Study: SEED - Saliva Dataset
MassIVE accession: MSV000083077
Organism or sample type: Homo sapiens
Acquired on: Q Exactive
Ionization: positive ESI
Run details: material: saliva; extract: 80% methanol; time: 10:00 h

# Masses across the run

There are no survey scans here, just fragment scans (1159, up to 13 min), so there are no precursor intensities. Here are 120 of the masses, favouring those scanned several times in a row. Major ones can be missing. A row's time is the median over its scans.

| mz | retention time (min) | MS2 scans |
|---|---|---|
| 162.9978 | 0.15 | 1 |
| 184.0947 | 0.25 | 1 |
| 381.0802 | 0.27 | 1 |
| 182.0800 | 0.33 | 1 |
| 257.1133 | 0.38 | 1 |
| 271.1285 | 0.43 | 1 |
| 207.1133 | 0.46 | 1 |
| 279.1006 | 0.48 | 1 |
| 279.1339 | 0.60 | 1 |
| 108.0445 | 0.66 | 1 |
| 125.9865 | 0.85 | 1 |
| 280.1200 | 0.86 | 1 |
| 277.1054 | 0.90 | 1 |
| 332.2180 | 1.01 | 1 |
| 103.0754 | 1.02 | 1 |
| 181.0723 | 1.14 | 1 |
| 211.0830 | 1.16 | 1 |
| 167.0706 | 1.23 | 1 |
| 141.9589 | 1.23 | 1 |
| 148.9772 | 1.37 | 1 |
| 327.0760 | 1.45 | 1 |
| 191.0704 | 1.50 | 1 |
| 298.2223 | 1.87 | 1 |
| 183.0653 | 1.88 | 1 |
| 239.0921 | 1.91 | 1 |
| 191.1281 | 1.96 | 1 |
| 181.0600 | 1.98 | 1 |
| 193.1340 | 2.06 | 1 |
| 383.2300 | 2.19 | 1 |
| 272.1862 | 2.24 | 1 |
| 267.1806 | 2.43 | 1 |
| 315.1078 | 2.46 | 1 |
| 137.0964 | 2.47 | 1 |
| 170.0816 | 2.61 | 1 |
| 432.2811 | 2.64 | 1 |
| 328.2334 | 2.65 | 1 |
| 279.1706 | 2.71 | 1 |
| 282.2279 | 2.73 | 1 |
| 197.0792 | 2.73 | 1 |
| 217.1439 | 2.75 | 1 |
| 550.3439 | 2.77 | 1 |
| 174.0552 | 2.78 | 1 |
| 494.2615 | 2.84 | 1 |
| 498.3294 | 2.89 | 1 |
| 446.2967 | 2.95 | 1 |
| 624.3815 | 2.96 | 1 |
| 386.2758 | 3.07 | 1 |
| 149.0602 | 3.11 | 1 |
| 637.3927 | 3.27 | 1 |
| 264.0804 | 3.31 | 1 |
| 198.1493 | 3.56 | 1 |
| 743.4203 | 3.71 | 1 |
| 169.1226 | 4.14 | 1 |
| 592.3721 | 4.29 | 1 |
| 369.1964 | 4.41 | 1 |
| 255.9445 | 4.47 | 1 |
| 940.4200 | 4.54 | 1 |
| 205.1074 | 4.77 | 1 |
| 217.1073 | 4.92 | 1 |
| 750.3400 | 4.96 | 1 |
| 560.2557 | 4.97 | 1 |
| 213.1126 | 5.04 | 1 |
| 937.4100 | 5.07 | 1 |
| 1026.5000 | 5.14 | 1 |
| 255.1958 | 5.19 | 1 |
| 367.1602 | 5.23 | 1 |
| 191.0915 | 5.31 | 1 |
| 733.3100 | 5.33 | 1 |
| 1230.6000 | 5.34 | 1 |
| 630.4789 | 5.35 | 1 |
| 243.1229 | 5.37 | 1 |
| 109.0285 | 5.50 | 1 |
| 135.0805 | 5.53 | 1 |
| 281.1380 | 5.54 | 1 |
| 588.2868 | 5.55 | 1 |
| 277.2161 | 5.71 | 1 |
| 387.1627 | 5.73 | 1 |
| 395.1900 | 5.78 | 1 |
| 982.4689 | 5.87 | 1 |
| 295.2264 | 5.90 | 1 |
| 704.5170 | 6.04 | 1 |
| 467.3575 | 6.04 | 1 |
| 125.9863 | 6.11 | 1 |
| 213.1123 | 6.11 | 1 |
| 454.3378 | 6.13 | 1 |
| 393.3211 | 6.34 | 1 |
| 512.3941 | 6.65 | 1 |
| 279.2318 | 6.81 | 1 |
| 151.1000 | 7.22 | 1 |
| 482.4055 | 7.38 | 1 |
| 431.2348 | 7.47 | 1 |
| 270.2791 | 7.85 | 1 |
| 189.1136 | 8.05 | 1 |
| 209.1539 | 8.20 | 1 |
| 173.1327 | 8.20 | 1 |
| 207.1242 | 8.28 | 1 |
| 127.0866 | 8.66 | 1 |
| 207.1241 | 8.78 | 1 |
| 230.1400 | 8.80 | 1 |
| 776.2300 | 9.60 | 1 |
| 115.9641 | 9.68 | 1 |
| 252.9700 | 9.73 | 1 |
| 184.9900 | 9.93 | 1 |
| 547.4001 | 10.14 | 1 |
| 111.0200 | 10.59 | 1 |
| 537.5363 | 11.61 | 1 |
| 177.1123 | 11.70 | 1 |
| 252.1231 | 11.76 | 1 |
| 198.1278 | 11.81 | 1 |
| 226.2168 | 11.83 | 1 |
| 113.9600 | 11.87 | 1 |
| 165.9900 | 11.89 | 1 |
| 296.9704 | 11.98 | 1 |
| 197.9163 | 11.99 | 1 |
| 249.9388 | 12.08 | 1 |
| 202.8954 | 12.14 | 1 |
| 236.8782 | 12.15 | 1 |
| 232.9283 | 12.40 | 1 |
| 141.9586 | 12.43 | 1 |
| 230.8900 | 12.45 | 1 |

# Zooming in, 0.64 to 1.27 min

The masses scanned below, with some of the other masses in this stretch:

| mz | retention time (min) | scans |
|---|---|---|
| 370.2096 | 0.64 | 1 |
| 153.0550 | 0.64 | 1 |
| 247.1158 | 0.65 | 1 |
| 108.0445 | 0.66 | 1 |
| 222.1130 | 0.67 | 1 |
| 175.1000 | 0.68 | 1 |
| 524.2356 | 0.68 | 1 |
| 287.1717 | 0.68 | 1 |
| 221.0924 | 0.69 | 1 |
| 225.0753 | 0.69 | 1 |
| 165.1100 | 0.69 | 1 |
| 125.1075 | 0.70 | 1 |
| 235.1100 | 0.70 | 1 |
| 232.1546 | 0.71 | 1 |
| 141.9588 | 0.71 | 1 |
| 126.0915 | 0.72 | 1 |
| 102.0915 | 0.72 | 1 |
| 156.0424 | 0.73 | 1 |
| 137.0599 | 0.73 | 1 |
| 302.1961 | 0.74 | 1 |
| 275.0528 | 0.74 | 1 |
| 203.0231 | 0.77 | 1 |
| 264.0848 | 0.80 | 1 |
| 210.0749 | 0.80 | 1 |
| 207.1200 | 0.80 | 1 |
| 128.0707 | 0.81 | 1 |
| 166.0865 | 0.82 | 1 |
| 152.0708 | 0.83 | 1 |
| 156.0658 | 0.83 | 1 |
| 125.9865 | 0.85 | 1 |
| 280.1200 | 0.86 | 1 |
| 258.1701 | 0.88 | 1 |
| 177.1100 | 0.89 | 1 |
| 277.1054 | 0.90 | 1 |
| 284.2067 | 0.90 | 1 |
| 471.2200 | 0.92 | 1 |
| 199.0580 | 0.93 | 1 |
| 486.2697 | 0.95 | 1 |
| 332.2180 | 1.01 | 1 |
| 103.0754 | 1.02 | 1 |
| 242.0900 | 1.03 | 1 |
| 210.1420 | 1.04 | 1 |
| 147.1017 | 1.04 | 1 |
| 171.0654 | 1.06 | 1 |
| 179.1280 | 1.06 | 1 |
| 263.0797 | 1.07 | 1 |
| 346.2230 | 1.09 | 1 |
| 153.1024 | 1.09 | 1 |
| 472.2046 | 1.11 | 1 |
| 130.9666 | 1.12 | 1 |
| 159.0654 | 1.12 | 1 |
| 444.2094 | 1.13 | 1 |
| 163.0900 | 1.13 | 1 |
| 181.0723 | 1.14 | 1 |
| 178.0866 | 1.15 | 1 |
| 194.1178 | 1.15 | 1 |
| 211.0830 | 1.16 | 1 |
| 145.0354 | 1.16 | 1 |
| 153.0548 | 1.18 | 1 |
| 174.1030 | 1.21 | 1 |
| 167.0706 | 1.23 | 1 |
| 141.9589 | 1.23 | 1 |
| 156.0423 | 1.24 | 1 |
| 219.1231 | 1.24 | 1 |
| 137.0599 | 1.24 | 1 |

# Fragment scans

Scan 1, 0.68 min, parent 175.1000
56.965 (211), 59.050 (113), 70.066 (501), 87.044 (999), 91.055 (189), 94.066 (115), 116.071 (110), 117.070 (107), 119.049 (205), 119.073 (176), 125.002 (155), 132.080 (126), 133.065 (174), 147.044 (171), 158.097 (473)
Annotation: By mass alone: 158.097 C11H12N+, 117.070 C9H9+, 94.066 C6H8N+, 70.066 C4H8N+.

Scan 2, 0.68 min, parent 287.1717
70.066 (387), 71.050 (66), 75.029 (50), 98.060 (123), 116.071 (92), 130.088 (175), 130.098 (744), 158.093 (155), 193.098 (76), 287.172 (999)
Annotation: Tentative composition C12H23N4O4+. Estimated probability 0.53.
Peak assignments: 70.066 = C4H8N+; 71.050 = C4H7O+; 98.060 = C5H8NO+; 116.071 = C5H10NO2+; 130.098 = C5H12N3O+; 158.093 = C6H12N3O2+; 193.098 = C10H13N2O2+; 287.172 = C12H23N4O4+ precursor

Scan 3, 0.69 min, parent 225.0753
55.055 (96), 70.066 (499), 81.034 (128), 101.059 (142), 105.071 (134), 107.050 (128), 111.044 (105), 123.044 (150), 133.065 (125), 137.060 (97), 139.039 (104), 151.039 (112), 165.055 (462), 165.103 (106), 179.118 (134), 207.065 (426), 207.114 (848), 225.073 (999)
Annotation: Precursor loses H2O to 207.065, C2H4O2 to 165.055. By mass alone: 139.039 C7H7O3+, 111.044 C6H7O2+, 107.050 C7H7O+, 105.071 C8H9+, 81.034 C5H5O+, 70.066 C4H8N+, 55.055 C4H7+.

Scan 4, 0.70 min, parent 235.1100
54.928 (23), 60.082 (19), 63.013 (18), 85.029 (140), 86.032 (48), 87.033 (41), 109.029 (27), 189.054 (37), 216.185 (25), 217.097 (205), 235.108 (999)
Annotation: Tentative composition C12H15N2O3+. Estimated probability 0.81.
Peak assignments: 60.082 = C3H10N+; 85.029 = C4H5O2+; 109.029 = C6H5O2+; 189.054 = C11H9O3+ loss of CH6N2; 217.097 = C12H13N2O2+ loss of H2O; 235.108 = C12H15N2O3+ precursor

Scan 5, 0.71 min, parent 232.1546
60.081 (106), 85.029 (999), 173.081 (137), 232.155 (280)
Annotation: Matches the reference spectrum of CAR 4:0: C11H21NO4, ion [M+H]+. Belongs to acylcarnitine.
Peak assignments: 60.081 = C3H10N+; 85.029 = C4H5O2+; 173.081 = C8H13O4+ loss of C3H9N; 232.155 = C11H22NO4+ precursor

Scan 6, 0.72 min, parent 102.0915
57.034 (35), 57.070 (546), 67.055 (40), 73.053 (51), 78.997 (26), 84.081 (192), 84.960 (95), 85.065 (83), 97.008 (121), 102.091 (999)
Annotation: The ion is C5H12NO+. May be an in-source fragment. Estimated probability 1.00.
Peak assignments: 57.034 = C3H5O+ loss of C2H7N; 57.070 = C4H9+ loss of CH3NO; 67.055 = C5H7+ loss of H2O + NH3; 84.081 = C5H10N+ loss of H2O; 85.065 = C5H9O+ loss of NH3; 102.091 = C5H12NO+ precursor

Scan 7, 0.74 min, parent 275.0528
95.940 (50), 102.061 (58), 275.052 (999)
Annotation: Tentative composition C12H12NaO6+. This ion alone may not settle the call.

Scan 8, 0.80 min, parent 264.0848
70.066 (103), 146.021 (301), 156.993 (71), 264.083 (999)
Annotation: Tentative composition C11H15NNaO5+. Estimated probability 0.89.
Peak assignments: 70.066 = C4H8N+; 146.021 = C6H5NNaO2+; 264.083 = C11H15NNaO5+ precursor

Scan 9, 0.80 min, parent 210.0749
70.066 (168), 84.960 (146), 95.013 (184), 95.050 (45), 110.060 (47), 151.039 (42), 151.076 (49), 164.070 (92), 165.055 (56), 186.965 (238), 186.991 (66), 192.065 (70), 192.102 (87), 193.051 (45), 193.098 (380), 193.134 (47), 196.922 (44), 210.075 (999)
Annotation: Tentative composition C8H13NNaO4+. This ion alone may not settle the call.

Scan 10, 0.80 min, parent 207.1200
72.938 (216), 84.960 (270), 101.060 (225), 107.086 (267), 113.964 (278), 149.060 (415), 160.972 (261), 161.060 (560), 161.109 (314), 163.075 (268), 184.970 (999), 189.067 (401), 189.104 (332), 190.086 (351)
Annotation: By mass alone: 107.086 C8H11+.

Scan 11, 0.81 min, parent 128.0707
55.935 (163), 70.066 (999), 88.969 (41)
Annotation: The ion is C6H10NO2+. Estimated probability 1.00.
Peak assignments: 70.066 = C4H8N+ loss of C2H2O2

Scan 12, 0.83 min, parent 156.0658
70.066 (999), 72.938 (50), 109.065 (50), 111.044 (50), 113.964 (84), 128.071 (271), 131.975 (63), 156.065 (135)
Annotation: The ion is C7H10NO3+. Estimated probability 1.00.
Chance of each structure for C7H9NO3 [M+H]+: 6,7,8,8a-tetrahydropyrrolo[2,1-c][1,4]oxazine-1,4-dione, O=C1OCC(=O)N2CCCC12 17%; 6,7,8,8a-tetrahydro-4H-pyrrolo[2,1-c][1,4]oxazine-1,3-dione, O=C1CN2CCCC2C(=O)O1 3%; something else 80%
Peak assignments: 70.066 = C4H8N+ loss of C3H2O3; 111.044 = C6H7O2+ loss of CH3NO; 128.071 = C6H10NO2+ loss of CO; 156.065 = C7H10NO3+ precursor

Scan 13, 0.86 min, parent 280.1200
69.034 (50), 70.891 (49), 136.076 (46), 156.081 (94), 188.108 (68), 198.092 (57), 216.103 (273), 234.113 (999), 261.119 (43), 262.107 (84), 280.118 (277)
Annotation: Tentative composition C14H18NO5+. Estimated probability 0.59.
Chance of each structure for C14H17NO5 [M+H]+: O=C(O)C(Cc1ccccc1)N1CC(O)CC1C(=O)O (in silico) 6%; COc1ccccc1C1CNC(C(=O)O)C1CC(=O)O 4%; O=C(O)C1CCCN1C(Cc1ccc(O)cc1)C(=O)O 4%; something else 86%
Peak assignments: 69.034 = C4H5O+; 136.076 = C8H10NO+; 156.081 = C11H10N+; 188.108 = C12H14NO+ loss of C2H4O4; 198.092 = C13H12NO+; 216.103 = C13H14NO2+ loss of CH2O2 + H2O; 234.113 = C13H16NO3+ loss of CH2O2; 262.107 = C14H16NO4+ loss of H2O; 280.118 = C14H18NO5+ precursor

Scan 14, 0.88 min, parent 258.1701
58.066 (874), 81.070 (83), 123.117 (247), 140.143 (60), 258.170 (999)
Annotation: C13H24NO4+; most likely C13H23NO4 as [M+H]+. No structure assigned. Estimated probability 0.99.
Chance of each structure for C13H23NO4 [M+H]+: 4-oxo-4-(2,2,6,6-tetramethylpiperidin-4-yl)oxybutanoic acid, CC1(C)CC(OC(=O)CCC(=O)O)CC(C)(C)N1 39%; COC(=O)CC(=O)OC1CC(C)(C)NC(C)(C)C1 7%; something else 54%
Peak assignments: 58.066 = C3H8N+; 81.070 = C6H9+; 123.117 = C9H15+; 140.143 = C9H18N+; 258.170 = C13H24NO4+ precursor

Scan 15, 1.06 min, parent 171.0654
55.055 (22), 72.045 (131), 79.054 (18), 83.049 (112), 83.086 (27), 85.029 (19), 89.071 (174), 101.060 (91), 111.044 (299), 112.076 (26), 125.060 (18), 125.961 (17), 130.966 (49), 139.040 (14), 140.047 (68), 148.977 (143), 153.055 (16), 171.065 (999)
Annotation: C8H11O4+; most likely C8H10O4 as [M+H]+. No structure assigned. Estimated probability 0.91.
Chance of each structure for C8H10O4 [M+H]+: COc1cc(O)cc(OC)c1O 6%; 2,5-dimethoxybenzene-1,3-diol, COc1cc(O)c(OC)c(O)c1 4%; 3,5-dimethoxybenzene-1,2-diol, COc1cc(O)c(O)c(OC)c1 4%; something else 86%
Peak assignments: 55.055 = C4H7+; 79.054 = C6H7+ loss of C2H4O4; 83.049 = C5H7O+ loss of C3H4O3; 83.086 = C6H11+ loss of C2O4; 85.029 = C4H5O2+ loss of C4H6O2; 101.060 = C5H9O2+ loss of C3H2O2; 111.044 = C6H7O2+ loss of C2H4O2; 125.060 = C7H9O2+ loss of CH2O2; 139.040 = C7H7O3+ loss of CH4O; 140.047 = C7H8O3+•; 153.055 = C8H9O3+ loss of H2O; 171.065 = C8H11O4+ precursor

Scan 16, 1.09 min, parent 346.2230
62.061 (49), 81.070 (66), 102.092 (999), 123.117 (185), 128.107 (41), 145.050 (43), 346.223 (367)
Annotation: The ion is C17H32NO6+. Estimated probability 0.99.
Peak assignments: 62.061 = C2H8NO+; 81.070 = C6H9+; 102.092 = C5H12NO+; 123.117 = C9H15+; 128.107 = C7H14NO+; 145.050 = C6H9O4+; 346.223 = C17H32NO6+ precursor

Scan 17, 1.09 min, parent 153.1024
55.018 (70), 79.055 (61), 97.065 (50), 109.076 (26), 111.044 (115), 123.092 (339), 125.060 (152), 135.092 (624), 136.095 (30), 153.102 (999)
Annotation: The ion is C8H13N2O+. Estimated probability 0.98.
Chance of each structure for C8H12N2O [M+H]+: 2-(3,6-dimethylpyrazin-2-yl)ethanol, Cc1cnc(C)c(CCO)n1 12%; Cc1cnc(CCO)c(C)n1 (in silico) 4%; something else 84%
Peak assignments: 55.018 = C3H3O+ loss of C5H10N2; 79.055 = C6H7+ loss of C2H6N2O; 97.065 = C6H9O+ loss of C2H4N2; 109.076 = C6H9N2+ loss of C2H4O; 123.092 = C7H11N2+ loss of CH2O; 135.092 = C8H11N2+ loss of H2O; 153.102 = C8H13N2O+ precursor

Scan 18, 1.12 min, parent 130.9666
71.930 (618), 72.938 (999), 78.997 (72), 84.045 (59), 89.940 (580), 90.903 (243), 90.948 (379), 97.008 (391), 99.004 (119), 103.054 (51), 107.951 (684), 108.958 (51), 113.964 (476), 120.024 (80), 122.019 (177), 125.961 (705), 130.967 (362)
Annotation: Likely iron adduct ion: FeC2H5NO2+. Estimated probability 0.97.

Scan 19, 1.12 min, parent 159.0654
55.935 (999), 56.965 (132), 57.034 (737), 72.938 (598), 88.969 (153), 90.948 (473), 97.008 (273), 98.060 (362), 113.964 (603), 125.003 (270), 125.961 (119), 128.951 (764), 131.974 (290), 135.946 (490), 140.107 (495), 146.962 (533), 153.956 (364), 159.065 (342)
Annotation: Tentative composition C7H11O4+. This scan alone may not settle the call. Some main peaks are unassigned, so the spectrum may be mixed.

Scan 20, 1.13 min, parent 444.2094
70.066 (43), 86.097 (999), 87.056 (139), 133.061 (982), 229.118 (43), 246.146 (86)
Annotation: C18H30N5O8+; most likely C18H29N5O8 as [M+H]+. No structure assigned. Estimated probability 0.87.
Chance of each structure for C18H29N5O8 [M+H]+: CC(C)CC(NC(=O)C(CO)NC(=O)C1CCC(=O)N1)C(=O)NC(CC(N)=O)C(=O)O (in silico) 16%; something else 84%
Peak assignments: 70.066 = C4H8N+; 86.097 = C5H12N+; 87.056 = C3H7N2O+; 133.061 = C4H9N2O3+; 229.118 = C10H17N2O4+

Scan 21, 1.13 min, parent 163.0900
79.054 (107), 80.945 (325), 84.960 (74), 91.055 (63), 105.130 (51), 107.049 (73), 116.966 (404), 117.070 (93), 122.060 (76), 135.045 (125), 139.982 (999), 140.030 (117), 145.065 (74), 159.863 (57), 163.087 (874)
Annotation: Not annotated.

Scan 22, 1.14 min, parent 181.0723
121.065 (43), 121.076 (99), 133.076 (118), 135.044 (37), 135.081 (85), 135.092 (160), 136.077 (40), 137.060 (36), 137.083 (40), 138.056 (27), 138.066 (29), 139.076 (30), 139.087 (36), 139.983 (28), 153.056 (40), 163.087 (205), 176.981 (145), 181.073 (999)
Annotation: The ion is C7H9N4O2+. This scan alone may not settle the call.

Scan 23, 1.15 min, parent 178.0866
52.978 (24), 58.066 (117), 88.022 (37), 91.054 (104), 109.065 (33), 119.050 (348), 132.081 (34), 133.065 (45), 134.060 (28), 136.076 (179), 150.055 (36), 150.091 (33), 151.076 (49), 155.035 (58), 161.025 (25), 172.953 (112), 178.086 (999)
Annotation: The ion is C10H12NO2+. Estimated probability 1.00.
Peak assignments: 58.066 = C3H8N+; 91.054 = C7H7+ loss of C3H5NO2; 109.065 = C7H9O+ loss of C3H3NO; 119.050 = C8H7O+ loss of C2H5NO; 132.081 = C9H10N+ loss of CH2O2; 133.065 = C9H9O+ loss of CH3NO; 134.060 = C8H8NO+ loss of C2H4O; 136.076 = C8H10NO+ loss of C2H2O; 150.055 = C8H8NO2+ loss of C2H4; 150.091 = C9H12NO+ loss of CO; 151.076 = C9H11O2+ loss of HCN; 178.086 = C10H12NO2+ precursor

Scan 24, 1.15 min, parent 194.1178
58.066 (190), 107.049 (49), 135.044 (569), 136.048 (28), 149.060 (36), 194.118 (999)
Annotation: Tentatively (4-carboxyphenyl)methyl-trimethylazanium, C[N+](C)(C)Cc1ccc(C(=O)O)cc1 (C11H16NO2, [M]+). Estimated probability 0.57.
Chance of each structure for C11H16NO2 [M]+: (4-carboxyphenyl)methyl-trimethylazanium, C[N+](C)(C)Cc1ccc(C(=O)O)cc1 57%; (3-carboxyphenyl)methyl-trimethylazanium, C[N+](C)(C)Cc1cccc(C(=O)O)c1 6%; something else 37%
Peak assignments: 58.066 = C3H8N+; 107.049 = C7H7O+ loss of C4H9NO; 135.044 = C8H7O2+ loss of C3H9N; 149.060 = C9H9O2+ loss of C2H7N; 194.118 = C11H16NO2+ precursor

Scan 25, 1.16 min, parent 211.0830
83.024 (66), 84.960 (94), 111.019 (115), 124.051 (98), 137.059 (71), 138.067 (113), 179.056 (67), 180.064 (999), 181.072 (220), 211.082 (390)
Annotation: C8H11N4O3+; most likely C8H10N4O3 as [M+H]+. No structure assigned. Estimated probability 0.87. Class: Imidazopyrimidines.
Chance of each structure for C8H10N4O3 [M+H]+: COn1c(=O)c2c(ncn2C)n(C)c1=O (in silico) 15%; 1-methoxy-3,8-dimethyl-7H-purine-2,6-dione, COn1c(=O)c2[nH]c(C)nc2n(C)c1=O 7%; 6-methoxy-1,4-dimethylpyrazolo[4,5-d]pyrimidine-5,7-dione, COn1c(=O)c2c(cnn2C)n(C)c1=O 5%; something else 73%
Peak assignments: 83.024 = C3H3N2O+; 111.019 = C4H3N2O2+; 124.051 = C5H6N3O+ loss of C3H5NO2; 138.067 = C6H8N3O+ loss of C2H3NO2; 179.056 = C7H7N4O2+ loss of CH4O; 180.064 = C7H8N4O2+•; 181.072 = C7H9N4O2+ loss of CH2O; 211.082 = C8H11N4O3+ precursor

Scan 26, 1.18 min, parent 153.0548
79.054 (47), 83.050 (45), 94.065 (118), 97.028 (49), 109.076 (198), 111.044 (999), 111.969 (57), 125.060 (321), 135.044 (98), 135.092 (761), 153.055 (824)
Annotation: The ion is C8H9O3+. Estimated probability 0.99.
Peak assignments: 79.054 = C6H7+ loss of C2H2O3; 83.050 = C5H7O+ loss of C3H2O2; 97.028 = C5H5O2+ loss of C3H4O; 111.044 = C6H7O2+ loss of C2H2O; 125.060 = C7H9O2+ loss of CO; 135.044 = C8H7O2+ loss of H2O; 153.055 = C8H9O3+ precursor

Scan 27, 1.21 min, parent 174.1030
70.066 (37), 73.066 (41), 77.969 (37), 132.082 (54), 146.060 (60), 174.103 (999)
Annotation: Tentative composition C10H12N3+. This scan alone may not settle the call.

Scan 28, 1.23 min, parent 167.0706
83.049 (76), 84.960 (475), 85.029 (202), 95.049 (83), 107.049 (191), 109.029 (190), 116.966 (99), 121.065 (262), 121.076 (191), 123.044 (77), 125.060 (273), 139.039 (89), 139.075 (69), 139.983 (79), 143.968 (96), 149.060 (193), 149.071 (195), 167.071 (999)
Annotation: C9H11O3+; most likely C9H10O3 as [M+H]+. No structure assigned. Estimated probability 0.72.
Peak assignments: 83.049 = C5H7O+ loss of C4H4O2; 85.029 = C4H5O2+ loss of C5H6O; 95.049 = C6H7O+ loss of C3H4O2; 107.049 = C7H7O+ loss of C2H4O2; 109.029 = C6H5O2+ loss of C3H6O; 121.065 = C8H9O+ loss of CH2O2; 123.044 = C7H7O2+ loss of C2H4O; 125.060 = C7H9O2+ loss of C2H2O; 139.039 = C7H7O3+ loss of C2H4; 149.060 = C9H9O2+ loss of H2O; 167.071 = C9H11O3+ precursor

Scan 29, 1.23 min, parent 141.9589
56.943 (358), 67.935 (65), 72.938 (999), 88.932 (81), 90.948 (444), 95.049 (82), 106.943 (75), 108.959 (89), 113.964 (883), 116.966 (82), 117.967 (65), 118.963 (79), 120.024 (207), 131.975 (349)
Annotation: Reads as inorganic or metal-containing ion. Estimated probability 0.80.

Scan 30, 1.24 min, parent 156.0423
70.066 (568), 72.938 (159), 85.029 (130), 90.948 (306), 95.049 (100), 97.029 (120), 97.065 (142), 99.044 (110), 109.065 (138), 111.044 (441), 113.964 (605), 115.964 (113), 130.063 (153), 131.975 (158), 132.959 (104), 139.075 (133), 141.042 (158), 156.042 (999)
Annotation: By mass alone: 111.044 C6H7O2+, 99.044 C5H7O2+, 97.029 C5H5O2+, 95.049 C6H7O+, 85.029 C4H5O2+.

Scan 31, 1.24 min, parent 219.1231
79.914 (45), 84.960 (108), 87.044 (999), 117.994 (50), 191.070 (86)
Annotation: C10H19O5+; most likely C10H18O5 as [M+H]+. No structure assigned. Estimated probability 0.71.
Peak assignments: 87.044 = C4H7O2+

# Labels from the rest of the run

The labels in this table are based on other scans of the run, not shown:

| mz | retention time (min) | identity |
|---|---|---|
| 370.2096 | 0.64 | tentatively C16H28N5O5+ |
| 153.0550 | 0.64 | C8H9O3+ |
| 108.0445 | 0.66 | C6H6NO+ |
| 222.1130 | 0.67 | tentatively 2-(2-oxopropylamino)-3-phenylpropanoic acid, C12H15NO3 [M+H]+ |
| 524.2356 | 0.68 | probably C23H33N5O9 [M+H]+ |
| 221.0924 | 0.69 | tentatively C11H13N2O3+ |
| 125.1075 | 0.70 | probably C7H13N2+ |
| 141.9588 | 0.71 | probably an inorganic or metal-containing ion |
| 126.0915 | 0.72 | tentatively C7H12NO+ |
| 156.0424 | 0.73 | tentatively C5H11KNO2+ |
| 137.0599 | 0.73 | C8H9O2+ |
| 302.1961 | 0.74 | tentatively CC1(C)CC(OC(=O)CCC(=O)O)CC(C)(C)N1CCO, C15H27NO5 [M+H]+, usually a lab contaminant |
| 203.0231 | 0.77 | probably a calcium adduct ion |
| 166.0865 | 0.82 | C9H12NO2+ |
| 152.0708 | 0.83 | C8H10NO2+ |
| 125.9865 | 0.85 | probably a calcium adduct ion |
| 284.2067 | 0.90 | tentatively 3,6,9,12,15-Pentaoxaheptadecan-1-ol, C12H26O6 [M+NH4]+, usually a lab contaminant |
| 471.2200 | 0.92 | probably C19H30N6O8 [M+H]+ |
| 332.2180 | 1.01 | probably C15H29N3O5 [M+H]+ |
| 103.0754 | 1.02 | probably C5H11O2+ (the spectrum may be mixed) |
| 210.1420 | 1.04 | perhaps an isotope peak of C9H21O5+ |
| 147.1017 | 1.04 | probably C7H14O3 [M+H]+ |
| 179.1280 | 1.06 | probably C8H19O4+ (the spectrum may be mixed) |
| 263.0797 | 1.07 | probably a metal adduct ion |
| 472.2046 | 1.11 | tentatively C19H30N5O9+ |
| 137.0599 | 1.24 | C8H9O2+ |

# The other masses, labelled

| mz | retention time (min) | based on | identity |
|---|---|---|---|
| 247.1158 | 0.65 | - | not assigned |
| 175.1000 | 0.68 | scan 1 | not assigned |
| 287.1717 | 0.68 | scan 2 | tentatively C12H23N4O4+ |
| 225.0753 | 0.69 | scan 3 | not assigned |
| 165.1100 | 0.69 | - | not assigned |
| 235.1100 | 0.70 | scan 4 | tentatively C12H15N2O3+ |
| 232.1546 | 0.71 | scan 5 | putatively CAR 4:0, C11H21NO4 [M+H]+ |
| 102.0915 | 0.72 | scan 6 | C5H12NO+ |
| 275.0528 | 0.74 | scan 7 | tentatively C12H12NaO6+ |
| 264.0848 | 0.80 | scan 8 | tentatively C11H15NNaO5+ |
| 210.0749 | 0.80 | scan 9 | tentatively C8H13NNaO4+ |
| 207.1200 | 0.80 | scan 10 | not assigned |
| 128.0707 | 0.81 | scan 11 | C6H10NO2+ |
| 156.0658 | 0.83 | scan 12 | C7H10NO3+ |
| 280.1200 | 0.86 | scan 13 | tentatively C14H18NO5+ |
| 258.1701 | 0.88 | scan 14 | probably C13H23NO4 [M+H]+ |
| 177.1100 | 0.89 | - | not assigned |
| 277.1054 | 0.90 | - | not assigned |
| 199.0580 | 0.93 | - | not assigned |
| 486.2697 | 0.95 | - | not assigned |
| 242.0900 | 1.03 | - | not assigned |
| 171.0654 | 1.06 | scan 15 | probably C8H10O4 [M+H]+ |
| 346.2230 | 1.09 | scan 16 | C17H32NO6+ |
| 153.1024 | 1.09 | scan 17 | C8H13N2O+ |
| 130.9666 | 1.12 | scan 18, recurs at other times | probably an iron adduct ion (perhaps background, or a peak's tail) |
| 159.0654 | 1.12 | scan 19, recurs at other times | tentatively C7H11O4+ (the spectrum may be mixed) (perhaps background, or a peak's tail) |
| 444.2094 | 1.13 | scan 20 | probably C18H29N5O8 [M+H]+ |
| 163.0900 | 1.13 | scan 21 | not assigned |
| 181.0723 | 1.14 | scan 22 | probably C7H9N4O2+ |
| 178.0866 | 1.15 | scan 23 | C10H12NO2+ |
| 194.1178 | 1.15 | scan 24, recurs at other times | tentatively (4-carboxyphenyl)methyl-trimethylazanium, C11H16NO2 [M]+, usually a lab contaminant (perhaps background, or a peak's tail) |
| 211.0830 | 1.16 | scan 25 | probably C8H10N4O3 [M+H]+ |
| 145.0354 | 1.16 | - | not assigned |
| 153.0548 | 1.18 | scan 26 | C8H9O3+ |
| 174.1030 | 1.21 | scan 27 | tentatively C10H12N3+ |
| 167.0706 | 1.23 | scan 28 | probably C9H10O3 [M+H]+ |
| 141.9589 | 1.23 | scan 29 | probably an inorganic or metal-containing ion |
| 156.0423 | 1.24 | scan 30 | not assigned |
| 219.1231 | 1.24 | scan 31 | probably C10H18O5 [M+H]+ |